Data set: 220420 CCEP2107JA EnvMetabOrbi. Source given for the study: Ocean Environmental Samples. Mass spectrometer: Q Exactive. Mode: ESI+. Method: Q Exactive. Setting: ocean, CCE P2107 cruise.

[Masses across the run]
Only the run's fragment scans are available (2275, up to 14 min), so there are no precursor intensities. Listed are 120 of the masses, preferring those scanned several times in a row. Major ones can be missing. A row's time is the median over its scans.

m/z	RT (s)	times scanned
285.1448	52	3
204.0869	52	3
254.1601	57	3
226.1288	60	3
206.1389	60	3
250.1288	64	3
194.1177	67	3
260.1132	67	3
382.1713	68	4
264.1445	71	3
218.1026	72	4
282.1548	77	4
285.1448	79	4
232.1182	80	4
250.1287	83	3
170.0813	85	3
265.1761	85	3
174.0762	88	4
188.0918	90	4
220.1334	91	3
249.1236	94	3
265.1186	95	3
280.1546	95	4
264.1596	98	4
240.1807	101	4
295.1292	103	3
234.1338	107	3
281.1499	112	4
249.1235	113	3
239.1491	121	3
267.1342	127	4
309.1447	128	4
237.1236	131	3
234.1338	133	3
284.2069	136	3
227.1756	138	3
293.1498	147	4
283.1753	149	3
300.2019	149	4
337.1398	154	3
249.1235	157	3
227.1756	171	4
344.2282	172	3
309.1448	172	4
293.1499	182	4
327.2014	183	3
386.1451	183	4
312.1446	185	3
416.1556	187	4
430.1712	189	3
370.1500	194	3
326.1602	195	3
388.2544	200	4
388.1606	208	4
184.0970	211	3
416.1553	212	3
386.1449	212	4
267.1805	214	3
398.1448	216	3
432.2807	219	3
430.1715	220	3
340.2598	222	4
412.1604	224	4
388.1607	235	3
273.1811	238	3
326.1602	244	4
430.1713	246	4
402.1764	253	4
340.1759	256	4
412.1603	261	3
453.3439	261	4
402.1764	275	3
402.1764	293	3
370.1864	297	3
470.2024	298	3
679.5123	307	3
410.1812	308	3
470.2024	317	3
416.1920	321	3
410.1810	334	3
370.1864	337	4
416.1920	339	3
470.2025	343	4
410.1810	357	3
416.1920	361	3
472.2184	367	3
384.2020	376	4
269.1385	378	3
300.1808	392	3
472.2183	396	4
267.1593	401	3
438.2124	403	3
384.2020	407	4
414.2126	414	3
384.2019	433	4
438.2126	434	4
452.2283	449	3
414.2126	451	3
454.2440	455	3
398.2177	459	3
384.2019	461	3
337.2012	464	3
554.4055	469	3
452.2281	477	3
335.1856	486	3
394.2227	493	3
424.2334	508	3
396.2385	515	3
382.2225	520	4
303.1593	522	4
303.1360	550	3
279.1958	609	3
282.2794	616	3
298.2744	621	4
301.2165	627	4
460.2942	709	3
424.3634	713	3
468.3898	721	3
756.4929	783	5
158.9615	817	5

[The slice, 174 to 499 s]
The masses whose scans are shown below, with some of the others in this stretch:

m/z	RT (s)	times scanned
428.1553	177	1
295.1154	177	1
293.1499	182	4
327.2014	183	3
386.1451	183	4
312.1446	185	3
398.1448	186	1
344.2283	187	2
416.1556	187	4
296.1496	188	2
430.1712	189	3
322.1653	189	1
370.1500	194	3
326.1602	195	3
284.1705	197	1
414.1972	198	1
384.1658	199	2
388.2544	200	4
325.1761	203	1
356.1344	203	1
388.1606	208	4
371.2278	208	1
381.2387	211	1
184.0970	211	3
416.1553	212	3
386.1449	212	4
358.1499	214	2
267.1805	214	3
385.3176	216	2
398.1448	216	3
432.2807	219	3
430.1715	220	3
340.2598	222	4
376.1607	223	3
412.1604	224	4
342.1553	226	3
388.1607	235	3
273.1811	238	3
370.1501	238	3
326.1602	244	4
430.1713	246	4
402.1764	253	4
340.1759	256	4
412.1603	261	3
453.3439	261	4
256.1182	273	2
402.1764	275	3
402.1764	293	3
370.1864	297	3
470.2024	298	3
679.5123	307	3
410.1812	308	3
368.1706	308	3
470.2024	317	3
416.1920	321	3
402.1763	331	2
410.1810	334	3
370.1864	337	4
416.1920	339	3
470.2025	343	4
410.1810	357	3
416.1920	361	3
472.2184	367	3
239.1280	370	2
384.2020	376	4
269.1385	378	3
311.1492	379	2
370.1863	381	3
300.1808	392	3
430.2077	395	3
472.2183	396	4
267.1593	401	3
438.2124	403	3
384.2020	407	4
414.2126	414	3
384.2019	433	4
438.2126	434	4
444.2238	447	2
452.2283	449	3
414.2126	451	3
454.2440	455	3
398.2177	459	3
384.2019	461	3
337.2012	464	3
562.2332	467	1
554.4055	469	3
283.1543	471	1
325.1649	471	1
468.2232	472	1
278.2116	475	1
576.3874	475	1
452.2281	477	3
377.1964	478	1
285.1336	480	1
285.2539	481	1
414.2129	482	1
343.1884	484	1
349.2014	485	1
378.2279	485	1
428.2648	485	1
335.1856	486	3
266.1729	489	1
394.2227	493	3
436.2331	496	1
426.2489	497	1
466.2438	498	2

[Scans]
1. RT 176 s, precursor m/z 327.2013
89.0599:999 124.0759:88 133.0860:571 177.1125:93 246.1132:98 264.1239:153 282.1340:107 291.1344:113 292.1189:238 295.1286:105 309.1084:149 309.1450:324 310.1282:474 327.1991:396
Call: Tentative composition C14H31O8+. This ion alone may not settle the call.

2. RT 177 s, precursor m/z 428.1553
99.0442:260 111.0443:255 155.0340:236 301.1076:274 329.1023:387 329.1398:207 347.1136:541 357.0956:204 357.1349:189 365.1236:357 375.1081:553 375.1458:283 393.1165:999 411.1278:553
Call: C19H26NO10+; most likely C19H22O10 as [M+NH4]+. No structure assigned. Estimated probability 0.88.
Peak assignments: m/z 375.1081 C19H19O8+ (2 H2O + NH3 lost) | m/z 365.1236 C18H21O8+ (CH5NO2 lost) | m/z 347.1136 C18H19O7+ | m/z 329.1023 C18H17O6+ | m/z 301.1076 C17H17O5+ | m/z 155.0340 C7H7O4+ | m/z 111.0443 C6H7O2+ | m/z 99.0442 C5H7O2+

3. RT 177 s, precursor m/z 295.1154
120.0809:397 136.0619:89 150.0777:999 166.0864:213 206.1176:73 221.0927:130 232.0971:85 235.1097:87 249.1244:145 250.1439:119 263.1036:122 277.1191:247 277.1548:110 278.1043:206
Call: By mass alone: 166.0864 C9H12NO2+, 150.0777 C6H8N5+, 136.0619 C5H6N5+, 120.0809 C8H10N+. Often a marker: 120.0809 (phenylalanine immonium); isomers are possible. Formula candidates: C11H15N6O4+ 0.14. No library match.

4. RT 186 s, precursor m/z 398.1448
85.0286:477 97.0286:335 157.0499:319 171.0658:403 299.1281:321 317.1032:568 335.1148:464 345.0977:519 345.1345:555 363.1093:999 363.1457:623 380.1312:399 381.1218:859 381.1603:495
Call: C18H24NO9+; most likely C18H20O9 as [M+NH4]+. No structure assigned. Estimated probability 0.76.
Peak assignments: m/z 345.0977 C18H17O7+ (2 H2O + NH3 lost) | m/z 317.1032 C17H17O6+ | m/z 171.0658 C8H11O4+ | m/z 157.0499 C7H9O4+ | m/z 97.0286 C5H5O2+ | m/z 85.0286 C4H5O2+

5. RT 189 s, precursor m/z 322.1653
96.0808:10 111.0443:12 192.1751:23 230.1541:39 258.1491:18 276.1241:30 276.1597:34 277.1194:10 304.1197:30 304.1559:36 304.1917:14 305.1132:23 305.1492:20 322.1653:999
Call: C17H24NO5+; most likely C17H23NO5 as [M+H]+. No structure assigned. Estimated probability 0.86.
Peak assignments: m/z 322.1653 C17H24NO5+ precursor | m/z 276.1597 C16H22NO3+ (CH2O2 lost) | m/z 276.1241 C15H18NO4+ (C2H6O lost) | m/z 258.1491 C16H20NO2+ (CH2O2 + H2O lost) | m/z 230.1541 C15H20NO+ (C2H4O4 lost) | m/z 192.1751 C13H22N+ | m/z 111.0443 C6H7O2+ | m/z 96.0808 C6H10N+

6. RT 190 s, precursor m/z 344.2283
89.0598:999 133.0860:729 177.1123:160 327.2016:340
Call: Best structure, with high confidence: heptaethylene glycol, OCCOCCOCCOCCOCCOCCOCCO (C14H30O8, [M+NH4]+). Estimated probability 0.96. Likely class: Organooxygen compounds.
Peak assignments: m/z 327.2016 C14H31O8+ (NH3 lost) | m/z 177.1123 C8H17O4+ (*CCOCCOCCOCCO) | m/z 133.0860 C6H13O3+ (*CCOCCOCCO) | m/z 89.0598 C4H9O2+ (*CCOCCO)
Possible structures for C14H30O8 [M+NH4]+ (probability): heptaethylene glycol, OCCOCCOCCOCCOCCOCCOCCO: 0.96 | something else: 0.04

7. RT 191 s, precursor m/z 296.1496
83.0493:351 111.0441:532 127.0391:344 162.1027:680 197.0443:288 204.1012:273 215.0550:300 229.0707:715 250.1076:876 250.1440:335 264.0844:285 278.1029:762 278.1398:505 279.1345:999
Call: Losses from the precursor: H2O to 278.1398, CH2O2 to 250.1440, C2H6O to 250.1076. By mass alone: 162.1027 C9H12N3+, 127.0391 C6H7O3+, 111.0441 C6H7O2+, 83.0493 C5H7O+. No formula scored well. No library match.

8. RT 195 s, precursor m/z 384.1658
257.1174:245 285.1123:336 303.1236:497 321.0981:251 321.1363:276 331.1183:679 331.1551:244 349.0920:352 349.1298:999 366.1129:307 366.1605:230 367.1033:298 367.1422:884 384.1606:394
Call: C18H26NO8+; most likely C18H22O8 as [M+NH4]+. No structure assigned.

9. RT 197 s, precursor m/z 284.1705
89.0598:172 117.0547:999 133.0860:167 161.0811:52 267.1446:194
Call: [M+NH4]+ of C11H22O7; best candidate, uncertain: COC(=O)COCCOCCOCCOCCO. Estimated probability 0.69.
Peak assignments: m/z 267.1446 C11H23O7+ (NH3 lost) | m/z 133.0860 C6H13O3+ | m/z 117.0547 C5H9O3+ | m/z 89.0598 C4H9O2+
Possible structures for C11H22O7 [M+NH4]+ (probability): COC(=O)COCCOCCOCCOCCO: 0.69 | something else: 0.31

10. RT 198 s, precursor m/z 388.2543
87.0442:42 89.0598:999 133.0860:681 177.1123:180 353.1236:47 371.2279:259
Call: Likely Octaethylene glycol, OCCOCCOCCOCCOCCOCCOCCOCCO (C16H34O9, [M+NH4]+). Estimated probability 0.90. Likely class: Organooxygen compounds.
Peak assignments: m/z 371.2279 C16H35O9+ (NH3 lost) | m/z 177.1123 C8H17O4+ (*CCOCCOCCOCCO) | m/z 133.0860 C6H13O3+ (*CCOCCOCCO) | m/z 89.0598 C4H9O2+ (*CCOCCO) | m/z 87.0442 C4H7O2+
Possible structures for C16H34O9 [M+NH4]+ (probability): Octaethylene glycol, OCCOCCOCCOCCOCCOCCOCCOCCO: 0.90 | something else: 0.10

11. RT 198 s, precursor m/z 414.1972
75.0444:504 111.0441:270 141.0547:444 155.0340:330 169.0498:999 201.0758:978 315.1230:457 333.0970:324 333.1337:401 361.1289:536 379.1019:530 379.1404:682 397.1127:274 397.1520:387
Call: By mass alone: 169.0498 C8H9O4+, 155.0340 C7H7O4+, 141.0547 C7H9O3+, 111.0441 C6H7O2+, 75.0444 C3H7O2+. No formula scored well. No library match.

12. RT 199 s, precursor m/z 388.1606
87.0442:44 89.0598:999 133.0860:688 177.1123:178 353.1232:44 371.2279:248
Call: C17H26NO9+; most likely C17H22O9 as [M+NH4]+. No structure assigned. Estimated probability 0.87.
Peak assignments: m/z 353.1232 C17H21O8+ (H2O + NH3 lost) | m/z 177.1123 C8H17O4+ | m/z 133.0860 C6H13O3+ | m/z 89.0598 C4H9O2+ | m/z 87.0442 C4H7O2+

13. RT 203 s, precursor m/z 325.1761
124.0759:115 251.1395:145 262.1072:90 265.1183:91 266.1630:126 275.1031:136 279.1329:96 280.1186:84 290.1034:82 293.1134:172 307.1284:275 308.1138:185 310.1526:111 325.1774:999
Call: Tentative composition C16H25N2O5+. Estimated probability 0.69.
Peak assignments: m/z 325.1774 C16H25N2O5+ precursor | m/z 310.1526 C15H22N2O5+• | m/z 280.1186 C14H18NO5+ (C2H7N lost) | m/z 266.1630 C14H22N2O3+• | m/z 265.1183 C13H17N2O4+ (C3H8O lost) | m/z 262.1072 C14H16NO4+ | m/z 251.1395 C13H19N2O3+ (C3H6O2 lost) | m/z 124.0759 C7H10NO+

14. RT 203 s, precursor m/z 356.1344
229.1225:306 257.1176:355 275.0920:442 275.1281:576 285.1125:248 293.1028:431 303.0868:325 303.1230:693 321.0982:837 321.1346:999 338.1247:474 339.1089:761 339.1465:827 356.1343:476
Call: The ion is C16H22NO8+. Estimated probability 0.94.
Peak assignments: m/z 356.1343 C16H22NO8+ precursor | m/z 338.1247 C16H20NO7+ (H2O lost) | m/z 321.0982 C16H17O7+ (H2O + NH3 lost) | m/z 303.0868 C16H15O6+ (2 H2O + NH3 lost) | m/z 293.1028 C15H17O6+ (CH5NO2 lost) | m/z 275.0920 C15H15O5+ | m/z 229.1225 C15H17O2+

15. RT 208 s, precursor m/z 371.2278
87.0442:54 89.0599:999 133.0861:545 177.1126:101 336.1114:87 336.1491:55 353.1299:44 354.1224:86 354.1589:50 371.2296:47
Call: [M+H]+ of C16H34O9; best candidate, uncertain: Octaethylene glycol, OCCOCCOCCOCCOCCOCCOCCOCCO. Estimated probability 0.65.
Peak assignments: m/z 371.2296 C16H35O9+ precursor | m/z 177.1126 C8H17O4+ | m/z 133.0861 C6H13O3+ | m/z 89.0599 C4H9O2+ | m/z 87.0442 C4H7O2+
Possible structures for C16H34O9 [M+H]+ (probability): Octaethylene glycol, OCCOCCOCCOCCOCCOCCOCCOCCO: 0.65 | something else: 0.35

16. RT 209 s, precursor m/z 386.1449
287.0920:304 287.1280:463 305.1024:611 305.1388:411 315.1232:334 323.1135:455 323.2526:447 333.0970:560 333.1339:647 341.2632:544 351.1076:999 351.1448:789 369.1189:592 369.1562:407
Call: C17H24NO9+; most likely C17H20O9 as [M+NH4]+. No structure assigned. Estimated probability 0.87.
Peak assignments: m/z 369.1189 C17H21O9+ (NH3 lost) | m/z 351.1076 C17H19O8+ (H2O + NH3 lost) | m/z 333.0970 C17H17O7+ (2 H2O + NH3 lost) | m/z 323.1135 C16H19O7+ (CH5NO2 lost) | m/z 305.1024 C16H17O6+ | m/z 287.0920 C16H15O5+

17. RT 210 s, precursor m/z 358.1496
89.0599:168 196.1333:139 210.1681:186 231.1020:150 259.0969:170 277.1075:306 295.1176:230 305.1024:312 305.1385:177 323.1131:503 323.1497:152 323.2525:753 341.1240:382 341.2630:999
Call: C16H24NO8+; most likely C16H20O8 as [M+NH4]+. No structure assigned. Estimated probability 0.91.
Peak assignments: m/z 341.1240 C16H21O8+ (NH3 lost) | m/z 323.1131 C16H19O7+ (H2O + NH3 lost) | m/z 305.1024 C16H17O6+ (2 H2O + NH3 lost) | m/z 295.1176 C15H19O6+ (CH5NO2 lost) | m/z 277.1075 C15H17O5+ | m/z 259.0969 C15H15O4+ | m/z 231.1020 C14H15O3+ | m/z 196.1333 C11H18NO2+ | m/z 89.0599 C4H9O2+

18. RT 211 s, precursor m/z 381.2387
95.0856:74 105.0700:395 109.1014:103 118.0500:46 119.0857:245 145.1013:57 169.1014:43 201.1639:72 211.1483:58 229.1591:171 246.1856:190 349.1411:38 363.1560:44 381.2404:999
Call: By mass alone: 169.1014 C13H13+, 145.1013 C11H13+, 119.0857 C9H11+, 118.0500 C4H8NO3+, 109.1014 C8H13+, 105.0700 C8H9+, 95.0856 C7H11+. Formula candidates: C20H33N2O5+ 0.47. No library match.

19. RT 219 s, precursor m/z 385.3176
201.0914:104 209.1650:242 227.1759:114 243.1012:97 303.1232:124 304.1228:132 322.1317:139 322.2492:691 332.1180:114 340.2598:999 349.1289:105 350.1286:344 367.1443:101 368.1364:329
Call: Losses from the precursor: C2H7N to 340.2598. No formula scored well. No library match.

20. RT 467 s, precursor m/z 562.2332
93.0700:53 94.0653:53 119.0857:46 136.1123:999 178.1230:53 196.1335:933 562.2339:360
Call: By mass alone: 136.1123 C9H14N+, 94.0653 C6H8N+, 93.0700 C7H9+. Formula candidates: C21H40NO16+ 0.15. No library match.

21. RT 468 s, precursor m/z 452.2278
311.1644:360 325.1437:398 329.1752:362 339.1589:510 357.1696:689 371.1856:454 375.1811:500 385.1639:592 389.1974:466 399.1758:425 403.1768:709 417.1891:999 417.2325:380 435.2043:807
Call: C23H34NO8+; most likely C23H30O8 as [M+NH4]+. No structure assigned. Estimated probability 0.97.
Peak assignments: m/z 403.1768 C22H27O7+ | m/z 389.1974 C22H29O6+ (CH5NO2 lost) | m/z 375.1811 C21H27O6+ (C2H7NO2 lost) | m/z 371.1856 C22H27O5+ | m/z 357.1696 C21H25O5+ | m/z 339.1589 C21H23O4+ | m/z 329.1752 C20H25O4+ | m/z 325.1437 C20H21O4+ | m/z 311.1644 C20H23O3+

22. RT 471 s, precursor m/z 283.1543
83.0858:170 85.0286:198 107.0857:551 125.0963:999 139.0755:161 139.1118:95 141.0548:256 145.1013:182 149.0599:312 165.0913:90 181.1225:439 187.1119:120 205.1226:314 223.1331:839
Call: C15H23O5+; most likely C15H22O5 as [M+H]+. No structure assigned. Estimated probability 0.88.
Peak assignments: m/z 223.1331 C13H19O3+ (C2H4O2 lost) | m/z 205.1226 C13H17O2+ (C2H6O3 lost) | m/z 187.1119 C13H15O+ | m/z 181.1225 C11H17O2+ | m/z 165.0913 C10H13O2+ | m/z 149.0599 C9H9O2+ | m/z 145.1013 C11H13+ | m/z 141.0548 C7H9O3+ | m/z 139.1118 C9H15O+ | m/z 139.0755 C8H11O2+ | m/z 125.0963 C8H13O+ | m/z 107.0857 C8H11+ | m/z 85.0286 C4H5O2+ | m/z 83.0858 C6H11+

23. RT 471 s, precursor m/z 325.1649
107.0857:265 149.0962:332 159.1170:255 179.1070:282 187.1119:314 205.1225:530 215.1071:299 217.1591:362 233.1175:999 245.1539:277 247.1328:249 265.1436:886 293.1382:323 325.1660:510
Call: C17H25O6+; most likely C17H24O6 as [M+H]+. No structure assigned. Estimated probability 0.83.
Peak assignments: m/z 325.1660 C17H25O6+ precursor | m/z 293.1382 C16H21O5+ (CH4O lost) | m/z 265.1436 C15H21O4+ (C2H4O2 lost) | m/z 247.1328 C15H19O3+ (C2H6O3 lost) | m/z 245.1539 C16H21O2+ (CH4O4 lost) | m/z 233.1175 C14H17O3+ (C3H8O3 lost) | m/z 217.1591 C15H21O+ | m/z 215.1071 C14H15O2+ | m/z 205.1225 C13H17O2+ | m/z 187.1119 C13H15O+ | m/z 179.1070 C11H15O2+ | m/z 159.1170 C12H15+ | m/z 149.0962 C10H13O+ | m/z 107.0857 C8H11+

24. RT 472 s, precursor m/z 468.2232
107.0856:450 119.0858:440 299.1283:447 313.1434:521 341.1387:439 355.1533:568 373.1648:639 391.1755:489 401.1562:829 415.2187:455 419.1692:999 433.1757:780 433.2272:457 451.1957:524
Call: C23H34NO9+; most likely C23H30O9 as [M+NH4]+. No structure assigned. Estimated probability 0.94.
Peak assignments: m/z 451.1957 C23H31O9+ (NH3 lost) | m/z 391.1755 C21H27O7+ (C2H7NO2 lost) | m/z 373.1648 C21H25O6+ | m/z 341.1387 C20H21O5+ | m/z 119.0858 C9H11+ | m/z 107.0856 C8H11+

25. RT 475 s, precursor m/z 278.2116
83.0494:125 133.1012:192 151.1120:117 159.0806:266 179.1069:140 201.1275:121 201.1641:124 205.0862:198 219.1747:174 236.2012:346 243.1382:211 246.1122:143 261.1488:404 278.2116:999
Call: C17H28NO2+; most likely C17H27NO2 as [M+H]+. No structure assigned. Estimated probability 0.84.
Peak assignments: m/z 278.2116 C17H28NO2+ precursor | m/z 236.2012 C15H26NO+ (C2H2O lost) | m/z 219.1747 C15H23O+ (C2H5NO lost) | m/z 201.1641 C15H21+ (C2H7NO2 lost) | m/z 201.1275 C14H17O+ | m/z 179.1069 C11H15O2+ (C6H13N lost) | m/z 151.1120 C10H15O+ | m/z 133.1012 C10H13+ | m/z 83.0494 C5H7O+

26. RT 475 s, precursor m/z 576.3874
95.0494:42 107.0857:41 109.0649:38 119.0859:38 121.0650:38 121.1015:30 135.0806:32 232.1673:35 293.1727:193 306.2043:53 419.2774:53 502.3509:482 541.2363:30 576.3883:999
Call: C31H55NNaO7+; most likely C31H55NO7 as [M+Na]+. No structure assigned. Estimated probability 0.86.
Peak assignments: m/z 576.3883 C31H55NNaO7+ precursor | m/z 502.3509 C28H49NNaO5+ (C3H6O2 lost) | m/z 419.2774 C23H40NaO5+ | m/z 306.2043 C16H29NNaO3+ | m/z 293.1727 C15H26NaO4+ | m/z 232.1673 C13H23NNaO+ | m/z 135.0806 C9H11O+ | m/z 121.1015 C9H13+ | m/z 121.0650 C8H9O+ | m/z 119.0859 C9H11+ | m/z 109.0649 C7H9O+ | m/z 107.0857 C8H11+ | m/z 95.0494 C6H7O+

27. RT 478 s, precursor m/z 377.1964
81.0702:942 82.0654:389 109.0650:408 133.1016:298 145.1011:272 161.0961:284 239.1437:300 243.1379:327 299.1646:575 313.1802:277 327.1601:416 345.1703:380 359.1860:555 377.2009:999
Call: Losses from the precursor: H2O to 359.1860, CH4O to 345.1703, CH2O2 + H2O to 313.1802. By mass alone: 145.1011 C11H13+, 133.1016 C10H13+, 109.0650 C7H9O+, 82.0654 C5H8N+, 81.0702 C6H9+. No formula scored well. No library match.

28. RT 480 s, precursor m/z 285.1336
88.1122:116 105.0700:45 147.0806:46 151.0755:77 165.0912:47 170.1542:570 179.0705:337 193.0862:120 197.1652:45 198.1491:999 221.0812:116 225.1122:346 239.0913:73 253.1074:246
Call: C14H21O6+; most likely C14H20O6 as [M+H]+. No structure assigned. Much of the strong signal is not assigned to this ion.

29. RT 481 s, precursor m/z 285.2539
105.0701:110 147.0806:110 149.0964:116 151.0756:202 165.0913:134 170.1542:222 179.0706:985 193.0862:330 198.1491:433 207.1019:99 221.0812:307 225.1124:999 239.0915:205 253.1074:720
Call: Tentative composition C16H33N2O2+. The call may need more than this one scan. Much of the strong signal is not assigned to this ion.

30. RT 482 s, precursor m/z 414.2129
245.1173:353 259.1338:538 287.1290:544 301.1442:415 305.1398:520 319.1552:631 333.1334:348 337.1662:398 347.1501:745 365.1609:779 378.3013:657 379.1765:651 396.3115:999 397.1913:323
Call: C20H32NO8+; most likely C20H28O8 as [M+NH4]+. No structure assigned. Estimated probability 0.96.
Peak assignments: m/z 379.1765 C20H27O7+ (H2O + NH3 lost) | m/z 365.1609 C19H25O7+ | m/z 347.1501 C19H23O6+ | m/z 333.1334 C18H21O6+ | m/z 319.1552 C18H23O5+ | m/z 301.1442 C18H21O4+ | m/z 287.1290 C17H19O4+

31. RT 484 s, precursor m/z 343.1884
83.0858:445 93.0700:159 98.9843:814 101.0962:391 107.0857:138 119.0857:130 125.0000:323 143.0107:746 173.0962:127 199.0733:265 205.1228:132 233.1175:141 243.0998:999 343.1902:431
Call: [M+H]+ of C14H31O7P; best candidate, uncertain: bis(2-butoxyethyl) 2-hydroxyethyl phosphate, CCCCOCCOP(=O)(OCCO)OCCOCCCC. Estimated probability 0.56.
Peak assignments: m/z 343.1902 C14H32O7P+ precursor | m/z 243.0998 C8H20O6P+ | m/z 205.1228 C13H17O2+ | m/z 199.0733 C6H16O5P+ | m/z 173.0962 C12H13O+ | m/z 143.0107 C2H8O5P+ | m/z 125.0000 C2H6O4P+ | m/z 119.0857 C9H11+ | m/z 107.0857 C8H11+ | m/z 101.0962 C6H13O+ | m/z 98.9843 H4O4P+ | m/z 93.0700 C7H9+ | m/z 83.0858 C6H11+
Possible structures for C14H31O7P [M+H]+ (probability): bis(2-butoxyethyl) 2-hydroxyethyl phosphate, CCCCOCCOP(=O)(OCCO)OCCOCCCC: 0.56 | CCCCOCCOCCOP(=O)(O)OCCOCCCC (in silico): 0.05 | something else: 0.39

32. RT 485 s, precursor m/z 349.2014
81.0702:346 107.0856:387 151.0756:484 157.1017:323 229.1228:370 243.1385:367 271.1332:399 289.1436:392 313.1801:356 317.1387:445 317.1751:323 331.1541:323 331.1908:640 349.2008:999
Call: C20H29O5+; most likely C20H28O5 as [M+H]+. No structure assigned. Estimated probability 0.86.
Peak assignments: m/z 349.2008 C20H29O5+ precursor | m/z 331.1908 C20H27O4+ (H2O lost) | m/z 317.1751 C19H25O4+ (CH4O lost) | m/z 313.1801 C20H25O3+ (2 H2O lost) | m/z 289.1436 C17H21O4+ (C3H8O lost) | m/z 271.1332 C17H19O3+ | m/z 243.1385 C16H19O2+ | m/z 229.1228 C15H17O2+ | m/z 157.1017 C12H13+ | m/z 151.0756 C9H11O2+ | m/z 107.0856 C8H11+ | m/z 81.0702 C6H9+

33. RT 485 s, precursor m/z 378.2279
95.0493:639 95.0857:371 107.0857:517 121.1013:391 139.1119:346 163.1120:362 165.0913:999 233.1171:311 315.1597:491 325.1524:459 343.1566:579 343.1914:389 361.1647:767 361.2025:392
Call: C21H32NO5+; most likely C21H28O5 as [M+NH4]+. No structure assigned. Estimated probability 0.84.
Peak assignments: m/z 343.1914 C21H27O4+ (H2O + NH3 lost) | m/z 315.1597 C19H23O4+ | m/z 233.1171 C14H17O3+ | m/z 165.0913 C10H13O2+ | m/z 163.1120 C11H15O+ | m/z 139.1119 C9H15O+ | m/z 121.1013 C9H13+ | m/z 107.0857 C8H11+ | m/z 95.0857 C7H11+ | m/z 95.0493 C6H7O+

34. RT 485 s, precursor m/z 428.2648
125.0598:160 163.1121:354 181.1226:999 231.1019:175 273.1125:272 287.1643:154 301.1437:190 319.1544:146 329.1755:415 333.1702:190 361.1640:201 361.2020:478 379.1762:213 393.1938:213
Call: Tentative composition C22H38NO7+. Estimated probability 0.81.
Peak assignments: m/z 361.2020 C21H29O5+ | m/z 333.1702 C19H25O5+ | m/z 329.1755 C20H25O4+ | m/z 231.1019 C14H15O3+ | m/z 181.1226 C11H17O2+ | m/z 163.1121 C11H15O+ | m/z 125.0598 C7H9O2+

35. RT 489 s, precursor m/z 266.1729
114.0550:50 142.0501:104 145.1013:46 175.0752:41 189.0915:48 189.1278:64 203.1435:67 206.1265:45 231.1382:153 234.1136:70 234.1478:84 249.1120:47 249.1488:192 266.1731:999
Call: The ion is C13H25NNaO3+. This ion alone may not settle the call.

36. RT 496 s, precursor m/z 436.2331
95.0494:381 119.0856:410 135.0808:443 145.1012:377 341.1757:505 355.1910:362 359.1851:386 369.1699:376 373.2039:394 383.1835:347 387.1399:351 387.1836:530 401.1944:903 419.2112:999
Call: Tentative composition C23H34NO7+. Estimated probability 0.54.
Peak assignments: m/z 369.1699 C22H25O5+ | m/z 359.1851 C21H27O5+ (C2H7NO2 lost) | m/z 355.1910 C22H27O4+ | m/z 341.1757 C21H25O4+ | m/z 145.1012 C11H13+ | m/z 135.0808 C9H11O+ | m/z 119.0856 C9H11+ | m/z 95.0494 C6H7O+

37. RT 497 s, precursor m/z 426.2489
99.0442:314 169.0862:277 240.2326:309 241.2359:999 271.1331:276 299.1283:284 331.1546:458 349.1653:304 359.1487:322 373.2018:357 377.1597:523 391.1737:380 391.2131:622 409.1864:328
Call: The ion is C22H36NO7+. Estimated probability 0.97.
Peak assignments: m/z 391.2131 C22H31O6+ (H2O + NH3 lost) | m/z 373.2018 C22H29O5+ (2 H2O + NH3 lost) | m/z 349.1653 C19H25O6+ | m/z 331.1546 C19H23O5+ | m/z 240.2326 C15H30NO+ | m/z 169.0862 C9H13O3+ | m/z 99.0442 C5H7O2+

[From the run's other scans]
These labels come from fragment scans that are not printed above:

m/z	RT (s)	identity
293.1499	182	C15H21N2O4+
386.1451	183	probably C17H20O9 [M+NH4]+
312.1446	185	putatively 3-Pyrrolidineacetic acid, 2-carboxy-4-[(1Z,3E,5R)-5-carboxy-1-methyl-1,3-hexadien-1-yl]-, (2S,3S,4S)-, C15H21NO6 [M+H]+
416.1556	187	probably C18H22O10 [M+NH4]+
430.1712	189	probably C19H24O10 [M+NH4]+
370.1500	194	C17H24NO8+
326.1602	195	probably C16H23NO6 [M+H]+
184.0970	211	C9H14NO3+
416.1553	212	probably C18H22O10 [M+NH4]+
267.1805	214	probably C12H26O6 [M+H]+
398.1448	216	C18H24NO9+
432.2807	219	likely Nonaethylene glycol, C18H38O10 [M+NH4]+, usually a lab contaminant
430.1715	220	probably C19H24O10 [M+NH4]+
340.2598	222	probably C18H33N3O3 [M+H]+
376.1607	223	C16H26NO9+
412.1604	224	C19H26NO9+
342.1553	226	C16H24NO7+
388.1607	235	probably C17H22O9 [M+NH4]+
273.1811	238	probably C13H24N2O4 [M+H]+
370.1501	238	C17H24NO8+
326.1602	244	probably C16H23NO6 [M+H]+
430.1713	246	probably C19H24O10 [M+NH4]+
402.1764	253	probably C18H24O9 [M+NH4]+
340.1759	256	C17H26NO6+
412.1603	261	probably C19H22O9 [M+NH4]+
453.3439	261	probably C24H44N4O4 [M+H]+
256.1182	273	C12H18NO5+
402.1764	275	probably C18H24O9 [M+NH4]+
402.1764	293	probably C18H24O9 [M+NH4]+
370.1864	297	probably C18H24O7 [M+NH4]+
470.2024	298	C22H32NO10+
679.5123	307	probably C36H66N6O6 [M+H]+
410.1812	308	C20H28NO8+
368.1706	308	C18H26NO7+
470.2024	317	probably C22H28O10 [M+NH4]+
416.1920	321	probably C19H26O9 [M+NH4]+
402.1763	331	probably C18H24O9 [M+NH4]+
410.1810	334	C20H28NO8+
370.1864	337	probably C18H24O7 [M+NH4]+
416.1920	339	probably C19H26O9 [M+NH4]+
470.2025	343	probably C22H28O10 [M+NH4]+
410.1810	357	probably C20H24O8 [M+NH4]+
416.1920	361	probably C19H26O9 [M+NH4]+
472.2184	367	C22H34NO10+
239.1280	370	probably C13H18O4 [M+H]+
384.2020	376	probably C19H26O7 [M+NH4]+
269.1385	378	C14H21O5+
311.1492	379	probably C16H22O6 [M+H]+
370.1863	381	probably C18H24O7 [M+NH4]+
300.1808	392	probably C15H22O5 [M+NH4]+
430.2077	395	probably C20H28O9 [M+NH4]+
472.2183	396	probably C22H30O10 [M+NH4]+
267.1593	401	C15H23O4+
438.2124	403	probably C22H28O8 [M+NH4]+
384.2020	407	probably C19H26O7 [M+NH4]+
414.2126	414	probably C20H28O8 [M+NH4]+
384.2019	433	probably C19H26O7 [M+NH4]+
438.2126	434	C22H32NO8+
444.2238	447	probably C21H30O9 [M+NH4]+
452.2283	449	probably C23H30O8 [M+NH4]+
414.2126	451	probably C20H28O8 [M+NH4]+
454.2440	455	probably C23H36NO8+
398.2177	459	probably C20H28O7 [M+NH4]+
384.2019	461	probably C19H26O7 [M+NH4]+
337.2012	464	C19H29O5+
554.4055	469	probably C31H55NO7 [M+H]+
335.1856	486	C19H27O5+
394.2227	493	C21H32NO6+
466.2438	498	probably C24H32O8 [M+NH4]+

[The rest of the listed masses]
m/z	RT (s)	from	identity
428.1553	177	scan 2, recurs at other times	probably C19H22O10 [M+NH4]+ (perhaps background, or a peak's tail)
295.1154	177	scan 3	unlabelled
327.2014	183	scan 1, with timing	probably [M+H]+ of the molecule that gives 344.2283 (heptaethylene glycol), usually a lab contaminant
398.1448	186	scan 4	probably C18H20O9 [M+NH4]+
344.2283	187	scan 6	heptaethylene glycol, C14H30O8 [M+NH4]+, usually a lab contaminant
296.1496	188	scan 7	unlabelled
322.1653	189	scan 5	probably C17H23NO5 [M+H]+
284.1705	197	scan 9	tentatively COC(=O)COCCOCCOCCOCCO, C11H22O7 [M+NH4]+, usually a lab contaminant
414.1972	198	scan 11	unlabelled
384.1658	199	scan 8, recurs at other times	probably C18H22O8 [M+NH4]+ (perhaps background, or a peak's tail)
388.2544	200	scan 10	likely Octaethylene glycol, C16H34O9 [M+NH4]+, usually a lab contaminant
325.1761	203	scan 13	tentatively C16H25N2O5+
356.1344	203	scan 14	C16H22NO8+
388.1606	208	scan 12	probably C17H22O9 [M+NH4]+
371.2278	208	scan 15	tentatively Octaethylene glycol, C16H34O9 [M+H]+, usually a lab contaminant
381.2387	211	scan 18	unlabelled
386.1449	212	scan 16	probably C17H20O9 [M+NH4]+
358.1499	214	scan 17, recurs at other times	probably C16H20O8 [M+NH4]+ (perhaps background, or a peak's tail)
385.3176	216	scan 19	unlabelled
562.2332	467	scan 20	unlabelled
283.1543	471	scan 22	probably C15H22O5 [M+H]+
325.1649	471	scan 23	probably C17H24O6 [M+H]+
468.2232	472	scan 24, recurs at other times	probably C23H30O9 [M+NH4]+ (perhaps background, or a peak's tail)
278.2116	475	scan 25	probably C17H27NO2 [M+H]+
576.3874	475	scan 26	probably C31H55NO7 [M+Na]+
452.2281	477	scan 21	probably C23H30O8 [M+NH4]+
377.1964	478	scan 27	unlabelled
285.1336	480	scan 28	probably C14H20O6 [M+H]+ (the spectrum may be mixed)
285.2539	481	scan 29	tentatively C16H33N2O2+ (the spectrum may be mixed)
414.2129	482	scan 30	probably C20H28O8 [M+NH4]+
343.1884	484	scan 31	tentatively bis(2-butoxyethyl) 2-hydroxyethyl phosphate, C14H31O7P [M+H]+, usually a lab contaminant
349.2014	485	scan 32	probably C20H28O5 [M+H]+
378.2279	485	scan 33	probably C21H28O5 [M+NH4]+
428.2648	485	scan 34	tentatively C22H38NO7+
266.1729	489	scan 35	probably C13H25NNaO3+
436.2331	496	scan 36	tentatively C23H34NO7+
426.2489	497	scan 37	C22H36NO7+

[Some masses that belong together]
- At 187 s, 2 masses probably come from one molecule, heptaethylene glycol (C14H30O8), usually a lab contaminant: 344.2283 [M+NH4]+ and 327.2014 [M+H]+.